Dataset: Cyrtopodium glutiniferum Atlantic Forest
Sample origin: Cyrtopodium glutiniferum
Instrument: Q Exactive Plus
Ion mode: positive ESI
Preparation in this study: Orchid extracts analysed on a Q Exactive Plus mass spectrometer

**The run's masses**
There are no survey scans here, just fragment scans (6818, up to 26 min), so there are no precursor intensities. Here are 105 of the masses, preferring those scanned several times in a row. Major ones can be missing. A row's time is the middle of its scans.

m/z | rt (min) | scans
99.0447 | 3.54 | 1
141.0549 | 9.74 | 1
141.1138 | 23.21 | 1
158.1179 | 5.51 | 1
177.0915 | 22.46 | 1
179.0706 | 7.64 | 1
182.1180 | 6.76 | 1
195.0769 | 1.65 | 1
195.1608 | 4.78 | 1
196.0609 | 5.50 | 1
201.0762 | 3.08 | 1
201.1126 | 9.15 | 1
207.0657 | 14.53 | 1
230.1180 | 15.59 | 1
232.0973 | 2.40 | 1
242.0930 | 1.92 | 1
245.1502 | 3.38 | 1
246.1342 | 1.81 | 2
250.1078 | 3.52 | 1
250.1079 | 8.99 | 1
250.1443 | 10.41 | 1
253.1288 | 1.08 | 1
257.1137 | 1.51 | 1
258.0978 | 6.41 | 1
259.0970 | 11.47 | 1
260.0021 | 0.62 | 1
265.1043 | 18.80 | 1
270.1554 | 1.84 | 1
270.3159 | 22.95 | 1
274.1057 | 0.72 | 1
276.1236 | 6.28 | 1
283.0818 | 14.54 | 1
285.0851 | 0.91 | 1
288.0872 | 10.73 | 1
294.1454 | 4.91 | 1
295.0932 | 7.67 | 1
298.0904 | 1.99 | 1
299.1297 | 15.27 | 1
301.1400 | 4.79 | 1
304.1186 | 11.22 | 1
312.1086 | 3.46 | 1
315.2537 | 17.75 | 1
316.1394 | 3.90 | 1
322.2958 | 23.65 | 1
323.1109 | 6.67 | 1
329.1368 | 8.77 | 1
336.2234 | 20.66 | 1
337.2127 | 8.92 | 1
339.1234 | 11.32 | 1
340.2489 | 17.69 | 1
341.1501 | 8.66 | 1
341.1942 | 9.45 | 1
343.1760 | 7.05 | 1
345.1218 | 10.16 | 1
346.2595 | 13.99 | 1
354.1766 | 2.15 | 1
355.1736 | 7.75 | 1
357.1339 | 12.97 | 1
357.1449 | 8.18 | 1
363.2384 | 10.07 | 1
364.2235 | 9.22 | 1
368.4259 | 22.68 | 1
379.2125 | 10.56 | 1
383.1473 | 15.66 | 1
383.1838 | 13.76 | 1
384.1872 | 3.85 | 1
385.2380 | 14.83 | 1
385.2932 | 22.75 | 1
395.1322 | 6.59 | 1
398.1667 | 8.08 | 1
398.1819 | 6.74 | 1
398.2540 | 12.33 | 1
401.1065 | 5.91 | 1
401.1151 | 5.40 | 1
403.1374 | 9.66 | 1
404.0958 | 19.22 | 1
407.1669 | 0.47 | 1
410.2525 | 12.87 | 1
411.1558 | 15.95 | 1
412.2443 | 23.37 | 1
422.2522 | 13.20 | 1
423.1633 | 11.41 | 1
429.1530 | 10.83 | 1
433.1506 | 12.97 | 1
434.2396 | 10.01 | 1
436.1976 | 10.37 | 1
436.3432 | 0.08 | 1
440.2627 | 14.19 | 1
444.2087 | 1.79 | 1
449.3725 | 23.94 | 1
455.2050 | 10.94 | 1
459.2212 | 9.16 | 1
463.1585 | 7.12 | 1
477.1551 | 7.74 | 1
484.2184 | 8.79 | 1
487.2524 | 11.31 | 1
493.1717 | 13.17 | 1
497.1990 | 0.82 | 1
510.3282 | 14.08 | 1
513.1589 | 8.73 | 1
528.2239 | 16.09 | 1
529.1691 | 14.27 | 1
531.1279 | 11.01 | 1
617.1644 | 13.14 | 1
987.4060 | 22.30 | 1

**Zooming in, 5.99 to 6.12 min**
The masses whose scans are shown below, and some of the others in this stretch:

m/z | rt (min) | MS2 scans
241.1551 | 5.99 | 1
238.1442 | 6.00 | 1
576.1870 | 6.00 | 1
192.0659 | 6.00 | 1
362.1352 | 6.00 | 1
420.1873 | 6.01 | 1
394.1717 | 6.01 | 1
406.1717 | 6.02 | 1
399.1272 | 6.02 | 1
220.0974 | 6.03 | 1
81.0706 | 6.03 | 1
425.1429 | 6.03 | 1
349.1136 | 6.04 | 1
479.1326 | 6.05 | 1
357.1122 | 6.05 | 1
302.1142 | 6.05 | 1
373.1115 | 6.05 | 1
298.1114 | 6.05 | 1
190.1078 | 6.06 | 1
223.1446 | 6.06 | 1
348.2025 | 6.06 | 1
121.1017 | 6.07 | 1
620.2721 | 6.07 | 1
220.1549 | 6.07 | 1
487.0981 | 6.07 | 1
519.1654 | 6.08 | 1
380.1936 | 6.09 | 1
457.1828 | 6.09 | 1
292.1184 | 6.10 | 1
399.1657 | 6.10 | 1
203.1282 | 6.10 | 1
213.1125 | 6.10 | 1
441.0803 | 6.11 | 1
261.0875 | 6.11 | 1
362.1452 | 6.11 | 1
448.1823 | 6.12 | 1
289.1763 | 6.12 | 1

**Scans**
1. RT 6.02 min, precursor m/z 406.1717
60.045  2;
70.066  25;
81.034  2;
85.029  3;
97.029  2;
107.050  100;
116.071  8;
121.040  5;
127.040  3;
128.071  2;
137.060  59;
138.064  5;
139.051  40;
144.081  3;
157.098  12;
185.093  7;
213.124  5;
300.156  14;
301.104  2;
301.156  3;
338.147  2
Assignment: Tentative composition C17H28NO10+. (p = 0.65).
Assigned peaks:
  107.050 = C7H7O+
  137.060 = C8H9O2+

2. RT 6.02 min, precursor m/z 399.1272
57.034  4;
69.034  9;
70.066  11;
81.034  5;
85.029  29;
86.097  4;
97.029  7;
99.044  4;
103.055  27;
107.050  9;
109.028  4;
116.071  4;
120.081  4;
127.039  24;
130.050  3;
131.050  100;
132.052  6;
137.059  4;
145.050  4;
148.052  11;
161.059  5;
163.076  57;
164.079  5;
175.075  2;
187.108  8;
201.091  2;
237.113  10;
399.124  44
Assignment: By mass alone: 127.039 C6H7O3+, 107.050 C7H7O+, 103.055 C8H7+, 97.029 C5H5O2+, 85.029 C4H5O2+, 70.066 C4H8N+, 69.034 C4H5O+.

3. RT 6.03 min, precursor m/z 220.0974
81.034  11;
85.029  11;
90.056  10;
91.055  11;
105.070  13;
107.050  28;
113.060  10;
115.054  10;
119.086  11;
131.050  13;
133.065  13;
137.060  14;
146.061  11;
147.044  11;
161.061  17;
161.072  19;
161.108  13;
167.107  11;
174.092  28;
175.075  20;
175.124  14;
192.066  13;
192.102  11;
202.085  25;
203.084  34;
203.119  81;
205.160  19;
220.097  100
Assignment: Tentative composition C12H14NO3+. This spectrum alone may not be enough to confirm it. (p = 0.74).
Assigned peaks:
  81.034 = C5H5O+
  85.029 = C4H5O2+
  90.056 = C3H8NO2+
  91.055 = C7H7+
  105.070 = C8H9+
  107.050 = C7H7O+
  113.060 = C6H9O2+
  115.054 = C9H7+
  119.086 = C9H11+
  131.050 = C9H7O+ loss of C3H7NO2
  133.065 = C9H9O+ loss of C3H5NO2
  137.060 = C8H9O2+ loss of C4H5NO
  146.061 = C9H8NO+ loss of C3H6O2
  147.044 = C9H7O2+ loss of C3H7NO
  161.061 = C10H9O2+ loss of C2H5NO
  174.092 = C11H12NO+ loss of CH2O2
  192.066 = C10H10NO3+ loss of C2H4
  192.102 = C11H14NO2+ loss of CO
  220.097 = C12H14NO3+ precursor

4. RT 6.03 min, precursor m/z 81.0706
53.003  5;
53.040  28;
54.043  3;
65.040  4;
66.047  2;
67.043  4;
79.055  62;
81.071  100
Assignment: Precursor loses C2H4 to 53.040. By mass alone: 79.055 C6H7+.

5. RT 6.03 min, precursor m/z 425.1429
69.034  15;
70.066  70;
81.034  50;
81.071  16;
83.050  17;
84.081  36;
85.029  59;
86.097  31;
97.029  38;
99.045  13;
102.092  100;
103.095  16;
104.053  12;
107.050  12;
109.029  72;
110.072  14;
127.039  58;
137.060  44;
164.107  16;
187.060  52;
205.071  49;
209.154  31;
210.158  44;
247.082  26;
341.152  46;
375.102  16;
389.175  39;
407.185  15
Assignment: By mass alone: 164.107 C10H14NO+, 127.039 C6H7O3+, 110.072 C5H8N3+, 109.029 C6H5O2+, 107.050 C7H7O+, 102.092 C5H12NO+, 99.045 C5H7O2+, 97.029 C5H5O2+, 86.097 C5H12N+, 85.029 C4H5O2+, 84.081 C5H10N+, 83.050 C5H7O+, 81.071 C6H9+.

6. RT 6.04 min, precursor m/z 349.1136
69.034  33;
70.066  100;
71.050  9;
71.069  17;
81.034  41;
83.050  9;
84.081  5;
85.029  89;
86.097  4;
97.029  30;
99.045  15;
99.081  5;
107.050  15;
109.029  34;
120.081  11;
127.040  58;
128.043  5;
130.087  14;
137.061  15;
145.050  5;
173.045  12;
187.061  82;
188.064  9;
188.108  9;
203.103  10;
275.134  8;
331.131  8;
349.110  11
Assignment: Precursor loses C6H10O5 to 187.061. By mass alone: 137.061 C8H9O2+, 130.087 C6H12NO2+, 127.040 C6H7O3+, 120.081 C8H10N+, 109.029 C6H5O2+, 107.050 C7H7O+, 99.081 C6H11O+, 99.045 C5H7O2+, 97.029 C5H5O2+, 85.029 C4H5O2+, 84.081 C5H10N+, 83.050 C5H7O+, 81.034 C5H5O+, 71.050 C4H7O+.

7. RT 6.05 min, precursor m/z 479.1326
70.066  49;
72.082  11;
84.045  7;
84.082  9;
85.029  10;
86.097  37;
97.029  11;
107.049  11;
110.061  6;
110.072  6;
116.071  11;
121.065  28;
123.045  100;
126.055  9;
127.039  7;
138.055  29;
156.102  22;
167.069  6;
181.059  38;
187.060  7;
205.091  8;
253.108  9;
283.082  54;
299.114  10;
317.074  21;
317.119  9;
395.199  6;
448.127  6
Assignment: By mass alone: 127.039 C6H7O3+, 126.055 C6H8NO2+, 123.045 C7H7O2+, 121.065 C8H9O+, 116.071 C5H10NO2+, 110.072 C5H8N3+, 110.061 C6H8NO+, 107.049 C7H7O+, 97.029 C5H5O2+, 86.097 C5H12N+, 85.029 C4H5O2+, 84.082 C5H10N+, 84.045 C4H6NO+, 72.082 C4H10N+.

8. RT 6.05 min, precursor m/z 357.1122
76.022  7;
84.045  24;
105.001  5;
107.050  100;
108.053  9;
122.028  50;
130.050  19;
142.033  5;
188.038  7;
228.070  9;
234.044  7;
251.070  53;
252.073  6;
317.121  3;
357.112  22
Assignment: Ion C15H21N2O6S+, likely [M+H]+ of C15H20N2O6S; structure open. (p = 0.93). Likely class: Carboxylic acids and derivatives.
Assigned peaks:
  76.022 = C2H6NS+
  84.045 = C4H6NO+
  105.001 = C3H5O2S+
  107.050 = C7H7O+
  122.028 = C3H8NO2S+
  130.050 = C5H8NO3+
  142.033 = C6H8NOS+
  188.038 = C7H10NO3S+
  228.070 = C10H14NO3S+
  234.044 = C8H12NO5S+
  251.070 = C8H15N2O5S+
  357.112 = C15H21N2O6S+ precursor

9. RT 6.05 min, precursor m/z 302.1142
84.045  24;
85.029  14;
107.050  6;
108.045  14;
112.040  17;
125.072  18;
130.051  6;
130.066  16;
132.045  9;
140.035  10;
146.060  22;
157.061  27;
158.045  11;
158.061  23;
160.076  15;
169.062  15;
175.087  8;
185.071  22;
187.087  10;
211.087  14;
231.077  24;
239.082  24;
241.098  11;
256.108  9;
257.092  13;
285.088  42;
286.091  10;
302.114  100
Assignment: Ion formula C15H16N3O4+; adduct and structure open. (p = 0.99).
Assigned peaks:
  84.045 = C4H6NO+
  85.029 = C4H5O2+
  107.050 = C7H7O+
  108.045 = C6H6NO+
  112.040 = C5H6NO2+
  125.072 = C6H9N2O+
  130.051 = C5H8NO3+
  130.066 = C9H8N+
  132.045 = C8H6NO+
  140.035 = C6H6NO3+
  146.060 = C9H8NO+
  157.061 = C6H9N2O3+
  158.045 = C6H8NO4+
  158.061 = C10H8NO+
  160.076 = C10H10NO+
  169.062 = C7H9N2O3+
  185.071 = C11H9N2O+
  187.087 = C11H11N2O+
  211.087 = C13H11N2O+ loss of C2H5NO3
  231.077 = C12H11N2O3+ loss of C3H5NO
  239.082 = C14H11N2O2+ loss of CH5NO2
  241.098 = C14H13N2O2+ loss of CH3NO2
  285.088 = C15H13N2O4+ loss of NH3
  302.114 = C15H16N3O4+ precursor

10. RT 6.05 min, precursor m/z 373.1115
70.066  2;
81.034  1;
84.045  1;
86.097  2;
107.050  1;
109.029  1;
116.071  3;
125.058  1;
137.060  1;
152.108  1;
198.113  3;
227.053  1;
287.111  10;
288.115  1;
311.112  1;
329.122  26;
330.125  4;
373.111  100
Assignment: Ion C14H22NaO10+, likely [M+Na]+ of C14H22O10; structure open. Another ion of the same compound would help confirm this. (p = 0.88).
Assigned peaks:
  81.034 = C5H5O+
  107.050 = C7H7O+
  109.029 = C6H5O2+
  137.060 = C8H9O2+
  287.111 = C11H20NaO7+ loss of C3H2O3
  329.122 = C13H22NaO8+ loss of CO2
  373.111 = C14H22NaO10+ precursor

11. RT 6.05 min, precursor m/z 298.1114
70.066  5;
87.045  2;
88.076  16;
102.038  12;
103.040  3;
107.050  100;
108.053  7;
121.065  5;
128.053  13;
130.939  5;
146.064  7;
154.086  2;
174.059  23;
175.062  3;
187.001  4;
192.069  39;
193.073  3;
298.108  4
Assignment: Tentative composition C14H20NO4S+. (p = 0.55).
Assigned peaks:
  70.066 = C4H8N+
  88.076 = C4H10NO+
  102.038 = C4H8NS+
  107.050 = C7H7O+
  121.065 = C8H9O+
  128.053 = C6H10NS+
  146.064 = C6H12NOS+
  174.059 = C7H12NO2S+
  192.069 = C7H14NO3S+

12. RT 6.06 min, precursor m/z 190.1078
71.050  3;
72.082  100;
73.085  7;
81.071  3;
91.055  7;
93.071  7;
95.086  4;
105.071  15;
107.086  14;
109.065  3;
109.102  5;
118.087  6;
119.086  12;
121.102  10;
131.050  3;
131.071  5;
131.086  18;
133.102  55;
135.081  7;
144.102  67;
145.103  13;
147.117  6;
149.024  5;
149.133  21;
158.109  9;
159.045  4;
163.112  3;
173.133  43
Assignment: Ion formula C8H16NO4+; adduct and structure open.

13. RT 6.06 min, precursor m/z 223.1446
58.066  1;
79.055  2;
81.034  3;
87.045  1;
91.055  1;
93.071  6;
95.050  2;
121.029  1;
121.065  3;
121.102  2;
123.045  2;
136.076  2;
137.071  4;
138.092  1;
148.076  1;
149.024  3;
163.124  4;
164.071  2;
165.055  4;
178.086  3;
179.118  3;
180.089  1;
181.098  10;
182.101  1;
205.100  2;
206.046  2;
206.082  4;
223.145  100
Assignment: Tentative composition C12H19N2O2+. (p = 0.86).
Assigned peaks:
  58.066 = C3H8N+
  79.055 = C6H7+
  81.034 = C5H5O+
  87.045 = C4H7O2+
  91.055 = C7H7+
  93.071 = C7H9+
  95.050 = C6H7O+
  121.029 = C7H5O2+
  121.065 = C8H9O+
  121.102 = C9H13+
  123.045 = C7H7O2+
  136.076 = C8H10NO+ loss of C4H9NO
  137.071 = C7H9N2O+ loss of C5H10O
  138.092 = C8H12NO+ loss of C4H7NO
  148.076 = C9H10NO+ loss of C3H9NO
  163.124 = C10H15N2+ loss of C2H4O2
  164.071 = C9H10NO2+ loss of C3H9N
  179.118 = C10H15N2O+ loss of C2H4O
  180.089 = C9H12N2O2+•
  181.098 = C9H13N2O2+ loss of C3H6
  223.145 = C12H19N2O2+ precursor

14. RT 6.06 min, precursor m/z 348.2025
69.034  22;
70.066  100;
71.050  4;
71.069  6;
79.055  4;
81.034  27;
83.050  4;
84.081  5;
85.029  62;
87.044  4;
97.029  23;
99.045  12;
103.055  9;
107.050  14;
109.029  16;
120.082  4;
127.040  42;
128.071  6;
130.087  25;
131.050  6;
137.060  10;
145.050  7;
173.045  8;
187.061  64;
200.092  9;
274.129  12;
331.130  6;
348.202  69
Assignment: Tentative composition C16H30NO7+. (p = 0.77).
Assigned peaks:
  69.034 = C4H5O+
  70.066 = C4H8N+
  81.034 = C5H5O+
  83.050 = C5H7O+
  84.081 = C5H10N+
  85.029 = C4H5O2+
  97.029 = C5H5O2+
  99.045 = C5H7O2+
  103.055 = C8H7+
  107.050 = C7H7O+
  109.029 = C6H5O2+
  127.040 = C6H7O3+
  128.071 = C6H10NO2+
  130.087 = C6H12NO2+
  131.050 = C9H7O+
  137.060 = C8H9O2+
  145.050 = C6H9O4+
  173.045 = C7H9O5+
  187.061 = C8H11O5+
  200.092 = C9H14NO4+
  274.129 = C12H20NO6+ loss of C4H10O
  348.202 = C16H30NO7+ precursor

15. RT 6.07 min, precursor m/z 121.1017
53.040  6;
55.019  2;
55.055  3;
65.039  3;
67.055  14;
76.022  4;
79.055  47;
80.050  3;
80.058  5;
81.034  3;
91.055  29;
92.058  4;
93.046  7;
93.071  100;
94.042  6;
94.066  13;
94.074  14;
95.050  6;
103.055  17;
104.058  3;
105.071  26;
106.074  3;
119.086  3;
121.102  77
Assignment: Ion formula C9H13+; adduct and structure open. (p = 0.96).
Assigned peaks:
  53.040 = C4H5+ loss of C5H8
  67.055 = C5H7+ loss of C4H6
  79.055 = C6H7+ loss of C3H6
  91.055 = C7H7+ loss of C2H6
  93.071 = C7H9+ loss of C2H4
  105.071 = C8H9+ loss of CH4
  121.102 = C9H13+ precursor

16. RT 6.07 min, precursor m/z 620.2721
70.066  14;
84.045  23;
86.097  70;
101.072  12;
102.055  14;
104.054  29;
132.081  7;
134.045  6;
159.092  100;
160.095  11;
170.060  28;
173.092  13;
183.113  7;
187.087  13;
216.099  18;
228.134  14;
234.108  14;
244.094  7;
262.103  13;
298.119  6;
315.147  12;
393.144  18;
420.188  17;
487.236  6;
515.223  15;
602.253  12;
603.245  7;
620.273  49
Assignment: By mass alone: 159.092 C10H11N2+, 132.081 C9H10N+, 102.055 C4H8NO2+, 101.072 C4H9N2O+, 86.097 C5H12N+, 84.045 C4H6NO+, 70.066 C4H8N+.

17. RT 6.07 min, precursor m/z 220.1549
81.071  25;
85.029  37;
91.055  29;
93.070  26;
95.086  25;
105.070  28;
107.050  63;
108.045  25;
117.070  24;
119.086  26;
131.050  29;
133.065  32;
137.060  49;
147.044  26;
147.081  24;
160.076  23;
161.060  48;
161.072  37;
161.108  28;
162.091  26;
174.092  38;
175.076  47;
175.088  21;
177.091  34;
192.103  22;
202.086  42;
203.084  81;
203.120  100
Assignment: Tentative composition C10H22NO4+. Another ion of the same compound would help confirm this. Much of the strong signal is not assigned to this ion.

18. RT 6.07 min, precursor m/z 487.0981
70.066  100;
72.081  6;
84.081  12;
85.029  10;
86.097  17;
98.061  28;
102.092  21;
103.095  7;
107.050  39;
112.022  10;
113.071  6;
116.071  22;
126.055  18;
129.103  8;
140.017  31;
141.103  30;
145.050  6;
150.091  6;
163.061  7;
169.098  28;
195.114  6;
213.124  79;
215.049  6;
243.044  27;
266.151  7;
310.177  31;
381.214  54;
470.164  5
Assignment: By mass alone: 163.061 C6H11O5+, 141.103 C7H13N2O+, 129.103 C6H13N2O+, 126.055 C6H8NO2+, 116.071 C5H10NO2+, 113.071 C5H9N2O+, 107.050 C7H7O+, 102.092 C5H12NO+, 98.061 C5H8NO+, 86.097 C5H12N+, 85.029 C4H5O2+, 84.081 C5H10N+, 72.081 C4H10N+, 70.066 C4H8N+.

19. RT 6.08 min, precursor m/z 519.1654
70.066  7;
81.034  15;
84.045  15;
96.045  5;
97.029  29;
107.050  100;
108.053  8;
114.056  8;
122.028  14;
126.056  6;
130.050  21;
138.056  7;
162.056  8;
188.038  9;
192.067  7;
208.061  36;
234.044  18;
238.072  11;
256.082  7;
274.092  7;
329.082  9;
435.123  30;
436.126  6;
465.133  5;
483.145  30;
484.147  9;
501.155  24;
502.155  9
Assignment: Tentative composition C21H31N2O11S+. (p = 0.59).
Assigned peaks:
  70.066 = C4H8N+
  81.034 = C5H5O+
  84.045 = C4H6NO+
  96.045 = C5H6NO+
  97.029 = C5H5O2+
  107.050 = C7H7O+
  114.056 = C5H8NO2+
  122.028 = C3H8NO2S+
  126.056 = C6H8NO2+
  130.050 = C5H8NO3+
  138.056 = C7H8NO2+
  162.056 = C9H8NO2+
  188.038 = C7H10NO3S+
  192.067 = C10H10NO3+
  208.061 = C10H10NO4+
  234.044 = C8H12NO5S+
  238.072 = C11H12NO5+
  256.082 = C11H14NO6+
  329.082 = C13H17N2O6S+
  435.123 = C20H23N2O7S+
  483.145 = C21H27N2O9S+ loss of 2 H2O
  501.155 = C21H29N2O10S+ loss of H2O

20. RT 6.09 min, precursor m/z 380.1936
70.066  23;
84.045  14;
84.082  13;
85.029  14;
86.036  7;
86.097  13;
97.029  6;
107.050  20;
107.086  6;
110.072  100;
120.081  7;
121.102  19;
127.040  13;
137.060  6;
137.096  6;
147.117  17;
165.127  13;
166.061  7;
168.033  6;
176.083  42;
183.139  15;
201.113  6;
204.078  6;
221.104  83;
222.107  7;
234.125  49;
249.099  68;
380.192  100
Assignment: By mass alone: 137.096 C9H13O+, 137.060 C8H9O2+, 127.040 C6H7O3+, 121.102 C9H13+, 120.081 C8H10N+, 110.072 C5H8N3+, 107.086 C8H11+, 107.050 C7H7O+, 97.029 C5H5O2+, 86.097 C5H12N+, 85.029 C4H5O2+, 84.082 C5H10N+, 84.045 C4H6NO+, 70.066 C4H8N+.

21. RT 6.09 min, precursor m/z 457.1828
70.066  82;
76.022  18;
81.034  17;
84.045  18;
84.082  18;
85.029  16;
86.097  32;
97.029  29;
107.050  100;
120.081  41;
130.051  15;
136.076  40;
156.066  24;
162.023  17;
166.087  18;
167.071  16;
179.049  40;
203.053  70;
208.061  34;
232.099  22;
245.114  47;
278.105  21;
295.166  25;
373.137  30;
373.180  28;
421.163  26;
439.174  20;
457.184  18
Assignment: Precursor loses H2O to 439.174, 2 H2O to 421.163. By mass alone: 167.071 C9H11O3+, 166.087 C9H12NO2+, 156.066 C7H10NO3+, 136.076 C8H10NO+, 130.051 C5H8NO3+, 120.081 C8H10N+, 107.050 C7H7O+, 97.029 C5H5O2+, 86.097 C5H12N+, 85.029 C4H5O2+, 84.082 C5H10N+, 84.045 C4H6NO+, 81.034 C5H5O+.

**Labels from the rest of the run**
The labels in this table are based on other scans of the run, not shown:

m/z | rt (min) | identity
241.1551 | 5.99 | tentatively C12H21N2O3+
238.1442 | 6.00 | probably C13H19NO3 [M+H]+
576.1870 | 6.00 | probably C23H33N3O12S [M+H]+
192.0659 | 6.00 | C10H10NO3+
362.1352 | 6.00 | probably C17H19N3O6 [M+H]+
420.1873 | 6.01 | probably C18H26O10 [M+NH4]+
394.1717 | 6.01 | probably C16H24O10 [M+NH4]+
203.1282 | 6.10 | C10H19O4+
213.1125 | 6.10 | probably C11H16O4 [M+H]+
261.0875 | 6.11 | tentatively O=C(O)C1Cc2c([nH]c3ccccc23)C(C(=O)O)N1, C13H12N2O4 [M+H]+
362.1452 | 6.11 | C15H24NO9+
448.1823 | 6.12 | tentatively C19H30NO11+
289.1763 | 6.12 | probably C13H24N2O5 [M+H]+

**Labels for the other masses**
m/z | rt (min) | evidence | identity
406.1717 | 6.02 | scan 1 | tentatively C17H28NO10+
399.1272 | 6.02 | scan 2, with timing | probably [M+Na]+ of the molecule that gives 394.1717 (C16H24O10)
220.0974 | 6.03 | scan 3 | tentatively C12H14NO3+
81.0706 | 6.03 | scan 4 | unknown
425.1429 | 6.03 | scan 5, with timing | probably [M+Na]+ of the molecule that gives 420.1873 (C18H26O10)
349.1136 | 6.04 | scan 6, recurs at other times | unknown (perhaps background, or a peak's tail)
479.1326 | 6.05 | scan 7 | unknown
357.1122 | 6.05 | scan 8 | probably C15H20N2O6S [M+H]+
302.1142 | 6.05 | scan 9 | C15H16N3O4+
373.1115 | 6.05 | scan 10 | probably C14H22O10 [M+Na]+
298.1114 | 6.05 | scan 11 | tentatively C14H20NO4S+
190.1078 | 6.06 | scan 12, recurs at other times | probably C8H16NO4+ (perhaps background, or a peak's tail)
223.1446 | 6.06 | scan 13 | tentatively C12H19N2O2+
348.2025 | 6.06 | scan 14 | tentatively C16H30NO7+
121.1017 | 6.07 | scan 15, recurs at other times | C9H13+ (perhaps background, or a peak's tail)
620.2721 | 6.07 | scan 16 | unknown
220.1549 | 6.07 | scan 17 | tentatively C10H22NO4+ (the spectrum may be mixed)
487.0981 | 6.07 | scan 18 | unknown
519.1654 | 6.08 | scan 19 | tentatively C21H31N2O11S+
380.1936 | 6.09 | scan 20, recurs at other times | unknown (perhaps background, or a peak's tail)
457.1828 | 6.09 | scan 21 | unknown
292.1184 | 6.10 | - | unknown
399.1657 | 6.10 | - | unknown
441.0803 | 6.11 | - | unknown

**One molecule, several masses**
- At 6.01 min, 2 masses probably come from one molecule, C18H26O10: 420.1873 [M+NH4]+ and 425.1429 [M+Na]+.
- At 6.01 min, 2 masses probably come from one molecule, C16H24O10: 394.1717 [M+NH4]+ and 399.1272 [M+Na]+.